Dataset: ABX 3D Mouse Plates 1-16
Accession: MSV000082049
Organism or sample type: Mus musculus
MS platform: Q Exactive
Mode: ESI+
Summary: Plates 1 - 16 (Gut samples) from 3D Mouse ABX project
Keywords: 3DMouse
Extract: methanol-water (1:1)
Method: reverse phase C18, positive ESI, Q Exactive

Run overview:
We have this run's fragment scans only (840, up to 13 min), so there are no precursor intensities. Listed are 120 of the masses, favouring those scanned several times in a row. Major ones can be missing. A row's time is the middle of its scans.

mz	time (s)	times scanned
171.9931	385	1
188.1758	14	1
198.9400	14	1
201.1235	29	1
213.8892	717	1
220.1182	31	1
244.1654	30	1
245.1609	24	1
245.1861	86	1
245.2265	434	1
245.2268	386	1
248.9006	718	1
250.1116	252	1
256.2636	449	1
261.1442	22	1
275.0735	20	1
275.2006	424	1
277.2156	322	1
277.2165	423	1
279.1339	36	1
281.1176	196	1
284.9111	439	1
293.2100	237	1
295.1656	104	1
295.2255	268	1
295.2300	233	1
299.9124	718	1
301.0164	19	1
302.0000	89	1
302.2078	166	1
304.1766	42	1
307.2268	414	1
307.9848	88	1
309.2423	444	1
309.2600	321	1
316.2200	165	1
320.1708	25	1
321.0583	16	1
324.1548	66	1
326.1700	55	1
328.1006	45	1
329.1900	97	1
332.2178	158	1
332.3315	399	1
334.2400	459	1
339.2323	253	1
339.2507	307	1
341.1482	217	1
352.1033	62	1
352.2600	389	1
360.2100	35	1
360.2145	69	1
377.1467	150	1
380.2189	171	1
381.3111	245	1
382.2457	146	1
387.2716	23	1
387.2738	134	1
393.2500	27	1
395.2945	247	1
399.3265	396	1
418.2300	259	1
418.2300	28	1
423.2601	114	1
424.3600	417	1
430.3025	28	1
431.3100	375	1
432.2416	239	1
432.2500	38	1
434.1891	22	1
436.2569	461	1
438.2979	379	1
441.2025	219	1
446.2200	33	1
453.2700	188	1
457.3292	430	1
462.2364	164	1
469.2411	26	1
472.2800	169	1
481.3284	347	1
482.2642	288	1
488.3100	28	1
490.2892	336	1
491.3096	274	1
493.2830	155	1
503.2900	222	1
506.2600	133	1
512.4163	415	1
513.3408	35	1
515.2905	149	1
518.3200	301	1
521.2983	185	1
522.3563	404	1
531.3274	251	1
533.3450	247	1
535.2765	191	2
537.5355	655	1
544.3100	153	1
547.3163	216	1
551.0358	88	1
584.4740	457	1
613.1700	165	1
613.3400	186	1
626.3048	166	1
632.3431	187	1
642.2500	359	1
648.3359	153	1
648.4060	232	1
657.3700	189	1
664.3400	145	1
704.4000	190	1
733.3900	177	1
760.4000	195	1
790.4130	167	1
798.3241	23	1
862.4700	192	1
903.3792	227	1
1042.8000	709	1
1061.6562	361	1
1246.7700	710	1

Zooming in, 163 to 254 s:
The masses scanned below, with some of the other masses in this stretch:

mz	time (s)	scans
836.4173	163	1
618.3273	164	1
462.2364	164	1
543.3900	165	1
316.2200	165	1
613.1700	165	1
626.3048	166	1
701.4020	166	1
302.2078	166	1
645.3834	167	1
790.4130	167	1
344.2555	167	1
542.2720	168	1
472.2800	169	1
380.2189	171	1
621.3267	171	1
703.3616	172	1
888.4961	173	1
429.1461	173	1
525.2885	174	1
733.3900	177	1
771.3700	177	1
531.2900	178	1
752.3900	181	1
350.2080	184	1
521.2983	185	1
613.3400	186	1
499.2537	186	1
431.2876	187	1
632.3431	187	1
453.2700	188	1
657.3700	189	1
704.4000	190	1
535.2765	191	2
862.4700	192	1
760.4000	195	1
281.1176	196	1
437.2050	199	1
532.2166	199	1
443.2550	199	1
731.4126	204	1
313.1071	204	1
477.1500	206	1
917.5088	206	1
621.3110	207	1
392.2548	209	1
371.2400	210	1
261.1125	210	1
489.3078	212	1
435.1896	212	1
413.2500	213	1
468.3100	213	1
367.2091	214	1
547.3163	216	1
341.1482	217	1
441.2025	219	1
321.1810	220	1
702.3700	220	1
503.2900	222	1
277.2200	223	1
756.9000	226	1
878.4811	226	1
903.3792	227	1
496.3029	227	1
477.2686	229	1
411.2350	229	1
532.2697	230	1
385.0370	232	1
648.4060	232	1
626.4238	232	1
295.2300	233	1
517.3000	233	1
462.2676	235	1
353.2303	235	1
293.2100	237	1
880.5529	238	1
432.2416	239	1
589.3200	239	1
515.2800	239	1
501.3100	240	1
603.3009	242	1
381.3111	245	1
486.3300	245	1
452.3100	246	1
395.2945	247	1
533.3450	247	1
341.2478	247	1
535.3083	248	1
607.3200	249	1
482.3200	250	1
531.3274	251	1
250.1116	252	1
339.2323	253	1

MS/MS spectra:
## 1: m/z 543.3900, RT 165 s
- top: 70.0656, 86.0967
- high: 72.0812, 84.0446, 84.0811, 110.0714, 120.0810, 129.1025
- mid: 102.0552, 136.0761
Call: Small ions: 136.0761 C8H10NO+, 120.0810 C8H10N+, 110.0714 C5H8N3+, 102.0552 C4H8NO2+, 86.0967 C5H12N+, 84.0811 C5H10N+, 84.0446 C4H6NO+, 72.0812 C4H10N+, 70.0656 C4H8N+. Ranked ion formulas (unconfirmed): C31H51N4O4+ 0.15. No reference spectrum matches.

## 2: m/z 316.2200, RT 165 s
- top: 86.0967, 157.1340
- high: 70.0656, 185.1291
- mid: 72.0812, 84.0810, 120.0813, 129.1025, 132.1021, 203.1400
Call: Small ions: 132.1021 C6H14NO2+, 86.0967 C5H12N+, 84.0810 C5H10N+, 72.0812 C4H10N+, 70.0656 C4H8N+. Formula: undetermined. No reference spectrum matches.

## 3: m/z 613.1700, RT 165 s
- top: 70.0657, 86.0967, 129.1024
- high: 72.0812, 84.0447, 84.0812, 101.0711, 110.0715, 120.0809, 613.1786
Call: Small ions: 120.0809 C8H10N+, 110.0715 C5H8N3+, 101.0711 C4H9N2O+, 86.0967 C5H12N+, 84.0812 C5H10N+, 84.0447 C4H6NO+, 72.0812 C4H10N+, 70.0657 C4H8N+. Formula: undetermined. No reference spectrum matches.

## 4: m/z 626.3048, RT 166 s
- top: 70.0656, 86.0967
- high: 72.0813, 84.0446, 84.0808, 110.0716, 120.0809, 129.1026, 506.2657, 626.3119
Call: Small ions: 120.0809 C8H10N+, 110.0716 C5H8N3+, 86.0967 C5H12N+, 84.0808 C5H10N+, 84.0446 C4H6NO+, 72.0813 C4H10N+, 70.0656 C4H8N+. Formula: undetermined. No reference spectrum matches.

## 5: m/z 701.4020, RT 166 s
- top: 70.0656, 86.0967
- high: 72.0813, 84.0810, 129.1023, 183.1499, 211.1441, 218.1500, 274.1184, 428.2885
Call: Small ions: 86.0967 C5H12N+, 84.0810 C5H10N+, 72.0813 C4H10N+, 70.0656 C4H8N+. Formula: undetermined. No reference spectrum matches.

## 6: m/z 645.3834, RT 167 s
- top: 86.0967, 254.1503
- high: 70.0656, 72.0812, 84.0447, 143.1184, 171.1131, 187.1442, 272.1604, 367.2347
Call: Ion C29H53N6O10+, likely [M+H]+ of C29H52N6O10; structure open. Estimated probability 0.77.
Fragment ions:
70.0656: C4H8N+
72.0812: C4H10N+
84.0447: C4H6NO+
86.0967: C5H12N+
143.1184: C7H15N2O+
171.1131: C8H15N2O2+
187.1442: C9H19N2O2+
254.1503: C12H20N3O3+
272.1604: C12H22N3O4+

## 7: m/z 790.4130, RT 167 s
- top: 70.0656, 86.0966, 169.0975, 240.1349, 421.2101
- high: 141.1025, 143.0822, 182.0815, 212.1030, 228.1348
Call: Best ion formula, uncertain: C36H56N9O11+. Estimated probability 0.69.
Fragment ions:
70.0656: C4H8N+
86.0966: C5H12N+
141.1025: C7H13N2O+
143.0822: C6H11N2O2+
169.0975: C8H13N2O2+
182.0815: C9H12NO3+
212.1030: C9H14N3O3+
228.1348: C10H18N3O3+
240.1349: C11H18N3O3+

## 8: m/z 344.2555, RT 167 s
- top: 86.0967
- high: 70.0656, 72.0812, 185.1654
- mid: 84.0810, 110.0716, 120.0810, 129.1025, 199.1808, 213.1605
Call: Ion C17H34N3O4+, likely [M+H]+ of C17H33N3O4; structure open. Estimated probability 0.97. Likely class: Polypeptides.
Fragment ions:
70.0656: C4H8N+
72.0812: C4H10N+
84.0810: C5H10N+
86.0967: C5H12N+
110.0716: C5H8N3+
120.0810: C8H10N+
185.1654: C10H21N2O+
199.1808: C11H23N2O+
213.1605: C11H21N2O2+
Ranked candidates for C17H33N3O4 [M+H]+:
Val-Ile-Ile, CCC(C)C(NC(=O)C(NC(=O)C(N)C(C)C)C(C)CC)C(=O)O, p=0.06
Val-Ile-Leu, CCC(C)C(NC(=O)C(N)C(C)C)C(=O)NC(CC(C)C)C(=O)O, p=0.04
Val-Leu-Ile, CCC(C)C(NC(=O)C(CC(C)C)NC(=O)C(N)C(C)C)C(=O)O, p=0.03
not listed, p=0.87

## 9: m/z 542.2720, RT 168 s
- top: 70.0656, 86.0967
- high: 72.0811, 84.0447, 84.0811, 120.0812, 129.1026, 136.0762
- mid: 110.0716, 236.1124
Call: Ion C25H40N3O10+, likely [M+H]+ of C25H39N3O10; structure open. Estimated probability 0.88. Likely class: Carboxylic acids and derivatives.
Fragment ions:
70.0656: C4H8N+
72.0811: C4H10N+
84.0447: C4H6NO+
84.0811: C5H10N+
86.0967: C5H12N+
110.0716: C5H8N3+
120.0812: C8H10N+
136.0762: C8H10NO+
236.1124: C9H18NO6+
Ranked candidates for C25H39N3O10 [M+H]+:
CCC(C)C(NC(=O)C(NCC(=O)C(O)C(O)C(O)CO)C(C)O)C(=O)NC(Cc1ccccc1)C(=O)O (in silico), p=0.17
not listed, p=0.83

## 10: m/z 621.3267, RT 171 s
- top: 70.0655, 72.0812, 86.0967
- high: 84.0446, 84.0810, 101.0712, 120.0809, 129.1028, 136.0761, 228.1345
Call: Ion C26H49N6O9S+, likely [M+H]+ of C26H48N6O9S; structure open. Estimated probability 0.85. Likely class: Carboxylic acids and derivatives. A better scan would help confirm this.
Fragment ions:
70.0655: C4H8N+
72.0812: C4H10N+
84.0446: C4H6NO+
84.0810: C5H10N+
86.0967: C5H12N+
101.0712: C4H9N2O+
120.0809: C8H10N+
136.0761: C8H10NO+
228.1345: C10H18N3O3+

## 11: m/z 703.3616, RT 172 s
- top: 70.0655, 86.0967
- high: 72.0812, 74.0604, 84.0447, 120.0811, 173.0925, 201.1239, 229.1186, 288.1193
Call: Small ions: 173.0925 C7H13N2O3+, 120.0811 C8H10N+, 86.0967 C5H12N+, 84.0447 C4H6NO+, 74.0604 C3H8NO+, 72.0812 C4H10N+, 70.0655 C4H8N+. Formula: undetermined. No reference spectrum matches.

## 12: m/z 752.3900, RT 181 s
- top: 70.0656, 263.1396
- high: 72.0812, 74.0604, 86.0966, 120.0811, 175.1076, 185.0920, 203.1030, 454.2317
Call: Small ions: 120.0811 C8H10N+, 86.0966 C5H12N+, 74.0604 C3H8NO+, 72.0812 C4H10N+, 70.0656 C4H8N+. Formula: undetermined. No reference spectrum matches.

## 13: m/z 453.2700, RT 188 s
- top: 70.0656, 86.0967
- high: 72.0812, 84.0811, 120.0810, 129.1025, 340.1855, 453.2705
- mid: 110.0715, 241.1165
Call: Best ion formula, uncertain: C20H38N4NaO6+. Another ion of the same compound would help confirm this. Estimated probability 0.59.
Fragment ions:
70.0656: C4H8N+
72.0812: C4H10N+
84.0811: C5H10N+
86.0967: C5H12N+
110.0715: C5H8N3+
120.0810: C8H10N+
241.1165: C9H18N2NaO4+
340.1855: C14H27N3NaO5+
453.2705: C20H38N4NaO6+ (precursor)

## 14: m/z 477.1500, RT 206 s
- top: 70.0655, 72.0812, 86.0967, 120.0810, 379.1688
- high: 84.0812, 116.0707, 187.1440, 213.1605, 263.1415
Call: Small ions: 120.0810 C8H10N+, 116.0707 C5H10NO2+, 86.0967 C5H12N+, 84.0812 C5H10N+, 72.0812 C4H10N+, 70.0655 C4H8N+. Formula: undetermined. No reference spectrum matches.

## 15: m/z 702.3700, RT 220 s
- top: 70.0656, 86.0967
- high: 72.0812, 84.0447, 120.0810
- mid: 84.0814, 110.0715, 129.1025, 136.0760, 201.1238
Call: Small ions: 136.0760 C8H10NO+, 120.0810 C8H10N+, 110.0715 C5H8N3+, 86.0967 C5H12N+, 84.0814 C5H10N+, 84.0447 C4H6NO+, 72.0812 C4H10N+, 70.0656 C4H8N+. Formula: undetermined. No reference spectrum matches.

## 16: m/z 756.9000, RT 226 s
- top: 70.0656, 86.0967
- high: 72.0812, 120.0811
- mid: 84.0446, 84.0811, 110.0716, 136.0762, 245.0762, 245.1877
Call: Small ions: 136.0762 C8H10NO+, 120.0811 C8H10N+, 110.0716 C5H8N3+, 86.0967 C5H12N+, 84.0811 C5H10N+, 84.0446 C4H6NO+, 72.0812 C4H10N+, 70.0656 C4H8N+. Formula: undetermined. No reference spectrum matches.

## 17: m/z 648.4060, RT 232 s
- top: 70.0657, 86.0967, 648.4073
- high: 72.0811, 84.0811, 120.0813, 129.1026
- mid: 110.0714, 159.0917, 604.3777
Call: Ion C30H55N7NaO7+, likely [M+Na]+ of C30H55N7O7; structure open. Another ion of the same compound would help confirm this. Estimated probability 0.90.
Fragment ions:
70.0657: C4H8N+
72.0811: C4H10N+
84.0811: C5H10N+
86.0967: C5H12N+
110.0714: C5H8N3+
120.0813: C8H10N+
159.0917: C10H11N2+
604.3777: C28H51N7NaO6+ (C2H4O lost)
648.4073: C30H55N7NaO7+ (precursor)

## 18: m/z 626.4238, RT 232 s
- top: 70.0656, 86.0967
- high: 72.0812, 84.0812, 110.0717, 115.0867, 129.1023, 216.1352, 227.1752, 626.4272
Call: Comes out with scan 17, and the two masses fit one molecule, C30H55N7O7, as [M+Na]+ there and [M+H]+ here. That would make the ion C30H56N7O7+.
Fragment ions:
70.0656: C4H8N+
72.0812: C4H10N+
84.0812: C5H10N+
86.0967: C5H12N+
110.0717: C5H8N3+
115.0867: C5H11N2O+
216.1352: C9H18N3O3+
227.1752: C12H23N2O2+
626.4272: C30H56N7O7+ (precursor)

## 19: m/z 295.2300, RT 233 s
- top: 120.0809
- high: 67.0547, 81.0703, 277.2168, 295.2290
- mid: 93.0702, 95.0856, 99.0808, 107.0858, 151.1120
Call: Small ions: 95.0856 C7H11+, 93.0702 C7H9+, 81.0703 C6H9+, 67.0547 C5H7+. Formula: undetermined. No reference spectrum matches.

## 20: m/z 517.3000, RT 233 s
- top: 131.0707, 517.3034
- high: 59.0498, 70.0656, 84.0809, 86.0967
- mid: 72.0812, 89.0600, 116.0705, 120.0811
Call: Small ions: 131.0707 C6H11O3+, 120.0811 C8H10N+, 116.0705 C5H10NO2+, 89.0600 C4H9O2+, 86.0967 C5H12N+, 84.0809 C5H10N+, 72.0812 C4H10N+, 70.0656 C4H8N+, 59.0498 C3H7O+. Formula: undetermined. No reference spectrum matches.

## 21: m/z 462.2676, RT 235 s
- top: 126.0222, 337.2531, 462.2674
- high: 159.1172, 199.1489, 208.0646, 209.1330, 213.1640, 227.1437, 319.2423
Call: Best ion formula, uncertain: C26H40NO4S+. Estimated probability 0.64.
Fragment ions:
126.0222: C2H8NO3S+
159.1172: C12H15+
199.1489: C15H19+
208.0646: C7H14NO4S+
209.1330: C16H17+
213.1640: C16H21+
227.1437: C16H19O+
319.2423: C24H31+
337.2531: C24H33O+
462.2674: C26H40NO4S+ (precursor)

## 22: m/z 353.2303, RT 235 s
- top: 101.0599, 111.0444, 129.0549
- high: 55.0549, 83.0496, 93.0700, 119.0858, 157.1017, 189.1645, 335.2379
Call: Tentatively PGI2, CCCCCC(O)C=CC1C(O)CC2OC(=CCCCC(=O)O)CC21 or a related isomer (C20H32O5, [M+H]+). Estimated probability 0.52.
Fragment ions:
55.0549: C4H7+
83.0496: C5H7O+
93.0700: C7H9+
101.0599: C5H9O2+
111.0444: C6H7O2+
119.0858: C9H11+
129.0549: C6H9O3+
157.1017: C12H13+
189.1645: C14H21+

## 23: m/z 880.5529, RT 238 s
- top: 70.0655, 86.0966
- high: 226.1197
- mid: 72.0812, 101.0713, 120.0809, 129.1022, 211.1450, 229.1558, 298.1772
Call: Best ion formula, uncertain: C42H74N9O11+. A better scan would help confirm this. Estimated probability 0.75.
Fragment ions:
70.0655: C4H8N+
72.0812: C4H10N+
86.0966: C5H12N+
101.0713: C4H9N2O+
120.0809: C8H10N+
211.1450: C11H19N2O2+
226.1197: C10H16N3O3+
229.1558: C11H21N2O3+

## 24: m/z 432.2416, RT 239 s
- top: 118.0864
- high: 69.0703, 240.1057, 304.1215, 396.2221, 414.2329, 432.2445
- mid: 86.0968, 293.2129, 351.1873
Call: Best ion formula, uncertain: C21H38NO6S+. A better scan would help confirm this. Estimated probability 0.75.
Fragment ions:
69.0703: C5H9+
86.0968: C5H12N+
118.0864: C5H12NO2+
240.1057: C12H18NO2S+
293.2129: C18H29O3+
304.1215: C13H22NO5S+
396.2221: C21H34NO4S+ (2 H2O lost)
414.2329: C21H36NO5S+ (H2O lost)
432.2445: C21H38NO6S+ (precursor)

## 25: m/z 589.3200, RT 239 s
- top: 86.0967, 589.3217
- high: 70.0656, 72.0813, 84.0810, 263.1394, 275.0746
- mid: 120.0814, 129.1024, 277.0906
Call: Small ions: 120.0814 C8H10N+, 86.0967 C5H12N+, 84.0810 C5H10N+, 72.0813 C4H10N+, 70.0656 C4H8N+. Formula: undetermined. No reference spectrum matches.

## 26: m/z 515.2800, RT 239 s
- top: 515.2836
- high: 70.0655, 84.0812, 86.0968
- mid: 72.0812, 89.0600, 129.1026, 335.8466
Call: Small ions: 89.0600 C4H9O2+, 86.0968 C5H12N+, 84.0812 C5H10N+, 72.0812 C4H10N+, 70.0655 C4H8N+. Ranked ion formulas (unconfirmed): C21H43N2O12+ 0.14. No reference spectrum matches.

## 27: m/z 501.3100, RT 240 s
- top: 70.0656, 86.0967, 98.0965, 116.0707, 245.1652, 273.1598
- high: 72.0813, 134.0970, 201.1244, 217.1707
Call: Small ions: 134.0970 C9H12N+, 116.0707 C5H10NO2+, 98.0965 C6H12N+, 86.0967 C5H12N+, 72.0813 C4H10N+, 70.0656 C4H8N+. Formula: undetermined. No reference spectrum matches.

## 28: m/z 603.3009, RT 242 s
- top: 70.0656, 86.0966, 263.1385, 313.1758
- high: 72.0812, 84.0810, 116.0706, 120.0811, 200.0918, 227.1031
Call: Ion C30H43N4O9+, likely [M+H]+ of C30H42N4O9; structure open. A better scan would help confirm this. Estimated probability 0.81.
Fragment ions:
70.0656: C4H8N+
72.0812: C4H10N+
84.0810: C5H10N+
86.0966: C5H12N+
116.0706: C5H10NO2+
120.0811: C8H10N+
200.0918: C9H14NO4+
227.1031: C10H15N2O4+
263.1385: C14H19N2O3+
313.1758: C15H25N2O5+

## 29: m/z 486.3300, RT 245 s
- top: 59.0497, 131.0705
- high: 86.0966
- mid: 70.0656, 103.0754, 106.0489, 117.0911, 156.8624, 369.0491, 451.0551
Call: Ion C23H44N5O6+, likely [M+H]+ of C23H43N5O6; structure open. A better scan would help confirm this. Estimated probability 0.79.
Fragment ions:
59.0497: C3H7O+
70.0656: C4H8N+
86.0966: C5H12N+
103.0754: C5H11O2+
117.0911: C6H13O2+
131.0705: C6H11O3+

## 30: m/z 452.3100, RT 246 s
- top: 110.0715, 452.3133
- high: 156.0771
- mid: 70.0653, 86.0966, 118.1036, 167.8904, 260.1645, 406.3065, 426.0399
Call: Best ion formula, uncertain: C24H42N3O5+. Estimated probability 0.62.
Fragment ions:
70.0653: C4H8N+
86.0966: C5H12N+
110.0715: C5H8N3+
156.0771: C6H10N3O2+
260.1645: C16H22NO2+
406.3065: C23H40N3O3+ (CH2O2 lost)
452.3133: C24H42N3O5+ (precursor)
Ranked candidates for C24H41N3O5 [M+H]+:
O=C(O)CCCCCCCCCCCCCCCCC(=O)NC(Cc1cnc[nH]1)C(=O)O (in silico), p=0.21
not listed, p=0.79

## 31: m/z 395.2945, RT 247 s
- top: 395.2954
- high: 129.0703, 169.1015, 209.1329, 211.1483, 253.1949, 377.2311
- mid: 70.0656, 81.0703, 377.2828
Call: Small ions: 169.1015 C13H13+, 129.0703 C10H9+, 81.0703 C6H9+, 70.0656 C4H8N+. Formula: undetermined. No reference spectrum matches.

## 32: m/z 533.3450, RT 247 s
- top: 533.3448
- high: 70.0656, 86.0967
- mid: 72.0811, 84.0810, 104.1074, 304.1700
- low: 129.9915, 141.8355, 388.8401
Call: Small ions: 104.1074 C5H14NO+, 86.0967 C5H12N+, 84.0810 C5H10N+, 72.0811 C4H10N+, 70.0656 C4H8N+. Formula: undetermined. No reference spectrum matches.

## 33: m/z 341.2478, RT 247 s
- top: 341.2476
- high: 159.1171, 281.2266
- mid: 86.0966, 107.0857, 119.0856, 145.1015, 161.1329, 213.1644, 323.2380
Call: Losses from the precursor: H2O to 323.2380, C2H4O2 to 281.2266. Small ions: 161.1329 C12H17+, 159.1171 C12H15+, 145.1015 C11H13+, 119.0856 C9H11+, 107.0857 C8H11+, 86.0966 C5H12N+. Formula: undetermined. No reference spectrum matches.

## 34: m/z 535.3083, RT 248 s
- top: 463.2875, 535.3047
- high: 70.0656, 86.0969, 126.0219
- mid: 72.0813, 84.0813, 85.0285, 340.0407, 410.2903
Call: Small ions: 86.0969 C5H12N+, 85.0285 C4H5O2+, 84.0813 C5H10N+, 72.0813 C4H10N+, 70.0656 C4H8N+. Formula: undetermined. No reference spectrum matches.

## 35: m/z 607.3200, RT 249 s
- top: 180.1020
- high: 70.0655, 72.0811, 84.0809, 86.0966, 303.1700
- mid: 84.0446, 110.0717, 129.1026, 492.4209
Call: Small ions: 110.0717 C5H8N3+, 86.0966 C5H12N+, 84.0809 C5H10N+, 84.0446 C4H6NO+, 72.0811 C4H10N+, 70.0655 C4H8N+. Formula: undetermined. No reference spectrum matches.

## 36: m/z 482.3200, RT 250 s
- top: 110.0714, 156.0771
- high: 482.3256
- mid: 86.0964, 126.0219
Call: Small ions: 156.0771 C6H10N3O2+, 110.0714 C5H8N3+. Formula: undetermined. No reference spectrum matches.

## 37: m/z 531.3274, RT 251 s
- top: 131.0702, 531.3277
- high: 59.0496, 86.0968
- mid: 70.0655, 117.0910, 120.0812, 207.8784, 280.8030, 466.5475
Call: Ranked ion formulas (unconfirmed): C26H47N2O9+ 0.63. If C26H47N2O9+: fragments: 131.0702 C6H11O3+, 120.0812 C8H10N+, 117.0910 C6H13O2+, 86.0968 C5H12N+, 70.0655 C4H8N+, 59.0496 C3H7O+. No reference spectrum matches.

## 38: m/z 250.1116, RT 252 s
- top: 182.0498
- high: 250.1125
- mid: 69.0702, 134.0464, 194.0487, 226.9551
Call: [M+H]+ of C11H15N5S; best candidate, uncertain: N-(3-methylbut-2-enyl)-2-methylsulfanyl-7H-purin-6-amine, CSc1nc(NCC=C(C)C)c2[nH]cnc2n1. Estimated probability 0.58.
Fragment ions:
69.0702: C5H9+
134.0464: C5H4N5+
182.0498: C6H8N5S+ (C5H8 lost)
250.1125: C11H16N5S+ (precursor)
Ranked candidates for C11H15N5S [M+H]+:
N-(3-methylbut-2-enyl)-2-methylsulfanyl-7H-purin-6-amine, CSc1nc(NCC=C(C)C)c2[nH]cnc2n1, p=0.58
not listed, p=0.42

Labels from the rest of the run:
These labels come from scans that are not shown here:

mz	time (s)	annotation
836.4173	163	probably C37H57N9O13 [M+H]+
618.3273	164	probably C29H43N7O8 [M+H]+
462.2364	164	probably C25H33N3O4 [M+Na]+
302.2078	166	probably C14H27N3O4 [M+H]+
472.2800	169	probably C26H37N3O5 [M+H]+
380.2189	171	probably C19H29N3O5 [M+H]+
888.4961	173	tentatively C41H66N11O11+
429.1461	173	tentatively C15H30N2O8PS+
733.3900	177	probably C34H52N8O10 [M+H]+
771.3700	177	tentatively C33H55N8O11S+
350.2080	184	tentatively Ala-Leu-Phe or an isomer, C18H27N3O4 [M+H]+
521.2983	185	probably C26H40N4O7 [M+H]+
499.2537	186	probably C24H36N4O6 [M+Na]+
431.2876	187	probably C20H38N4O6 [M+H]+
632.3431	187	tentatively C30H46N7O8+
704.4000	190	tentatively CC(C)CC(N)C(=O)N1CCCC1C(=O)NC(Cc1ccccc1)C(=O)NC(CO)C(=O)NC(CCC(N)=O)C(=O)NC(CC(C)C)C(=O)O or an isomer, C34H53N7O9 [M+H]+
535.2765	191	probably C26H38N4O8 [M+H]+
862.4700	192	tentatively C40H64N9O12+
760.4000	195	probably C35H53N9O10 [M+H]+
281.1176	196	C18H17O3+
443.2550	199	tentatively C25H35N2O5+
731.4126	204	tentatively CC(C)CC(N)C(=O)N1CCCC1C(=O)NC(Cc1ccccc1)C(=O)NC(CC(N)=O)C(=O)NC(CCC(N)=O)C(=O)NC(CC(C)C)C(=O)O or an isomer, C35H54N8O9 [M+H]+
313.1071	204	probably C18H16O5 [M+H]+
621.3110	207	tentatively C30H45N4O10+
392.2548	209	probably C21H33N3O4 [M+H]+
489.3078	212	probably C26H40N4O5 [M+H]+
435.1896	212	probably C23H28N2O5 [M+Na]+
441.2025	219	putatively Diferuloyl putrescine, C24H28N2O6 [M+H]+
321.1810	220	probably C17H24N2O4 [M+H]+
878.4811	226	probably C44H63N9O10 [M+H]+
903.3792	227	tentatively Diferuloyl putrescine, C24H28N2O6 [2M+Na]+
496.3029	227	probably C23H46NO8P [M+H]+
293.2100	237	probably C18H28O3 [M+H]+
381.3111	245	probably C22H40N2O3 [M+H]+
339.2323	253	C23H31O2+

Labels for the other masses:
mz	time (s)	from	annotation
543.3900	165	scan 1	unknown
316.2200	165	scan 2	unknown
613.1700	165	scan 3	unknown
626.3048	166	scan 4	unknown
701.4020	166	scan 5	unknown
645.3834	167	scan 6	probably C29H52N6O10 [M+H]+
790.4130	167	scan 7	tentatively C36H56N9O11+
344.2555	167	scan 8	probably C17H33N3O4 [M+H]+
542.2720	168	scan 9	probably C25H39N3O10 [M+H]+
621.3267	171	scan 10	probably C26H48N6O9S [M+H]+
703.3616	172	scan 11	unknown
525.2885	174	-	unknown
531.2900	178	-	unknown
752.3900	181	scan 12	unknown
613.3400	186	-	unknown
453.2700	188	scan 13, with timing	probably [M+Na]+ of the molecule that gives 431.2876 (C20H38N4O6)
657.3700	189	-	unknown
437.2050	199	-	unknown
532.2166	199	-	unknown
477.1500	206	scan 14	unknown
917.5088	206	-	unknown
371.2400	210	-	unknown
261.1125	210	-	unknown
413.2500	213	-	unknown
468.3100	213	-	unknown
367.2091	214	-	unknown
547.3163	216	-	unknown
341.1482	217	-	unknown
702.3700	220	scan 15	unknown
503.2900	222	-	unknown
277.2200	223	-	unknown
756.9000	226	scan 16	unknown
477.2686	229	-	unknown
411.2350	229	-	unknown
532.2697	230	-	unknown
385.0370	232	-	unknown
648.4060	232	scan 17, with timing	probably [M+Na]+ of the molecule that gives 626.4238 (C30H55N7O7)
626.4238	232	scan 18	probably C30H55N7O7 [M+H]+
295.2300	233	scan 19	unknown
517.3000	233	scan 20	unknown
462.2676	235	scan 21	tentatively C26H40NO4S+
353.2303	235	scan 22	tentatively PGI2 or an isomer, C20H32O5 [M+H]+
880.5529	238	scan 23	tentatively C42H74N9O11+
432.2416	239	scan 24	tentatively C21H38NO6S+
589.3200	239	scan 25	unknown
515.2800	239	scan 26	unknown
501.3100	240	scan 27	unknown
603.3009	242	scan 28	probably C30H42N4O9 [M+H]+
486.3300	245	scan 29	probably C23H43N5O6 [M+H]+
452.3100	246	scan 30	tentatively C24H42N3O5+
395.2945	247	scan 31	unknown
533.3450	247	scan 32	unknown
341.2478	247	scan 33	unknown
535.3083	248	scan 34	unknown
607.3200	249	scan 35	unknown
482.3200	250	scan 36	unknown
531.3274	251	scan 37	unknown
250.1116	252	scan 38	tentatively N-(3-methylbut-2-enyl)-2-methylsulfanyl-7H-purin-6-amine, C11H15N5S [M+H]+

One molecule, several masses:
- At 187 s, 2 masses probably come from one molecule, C20H38N4O6: 431.2876 [M+H]+ and 453.2700 [M+Na]+.
- At 232 s, 2 masses probably come from one molecule, C30H55N7O7: 626.4238 [M+H]+ and 648.4060 [M+Na]+.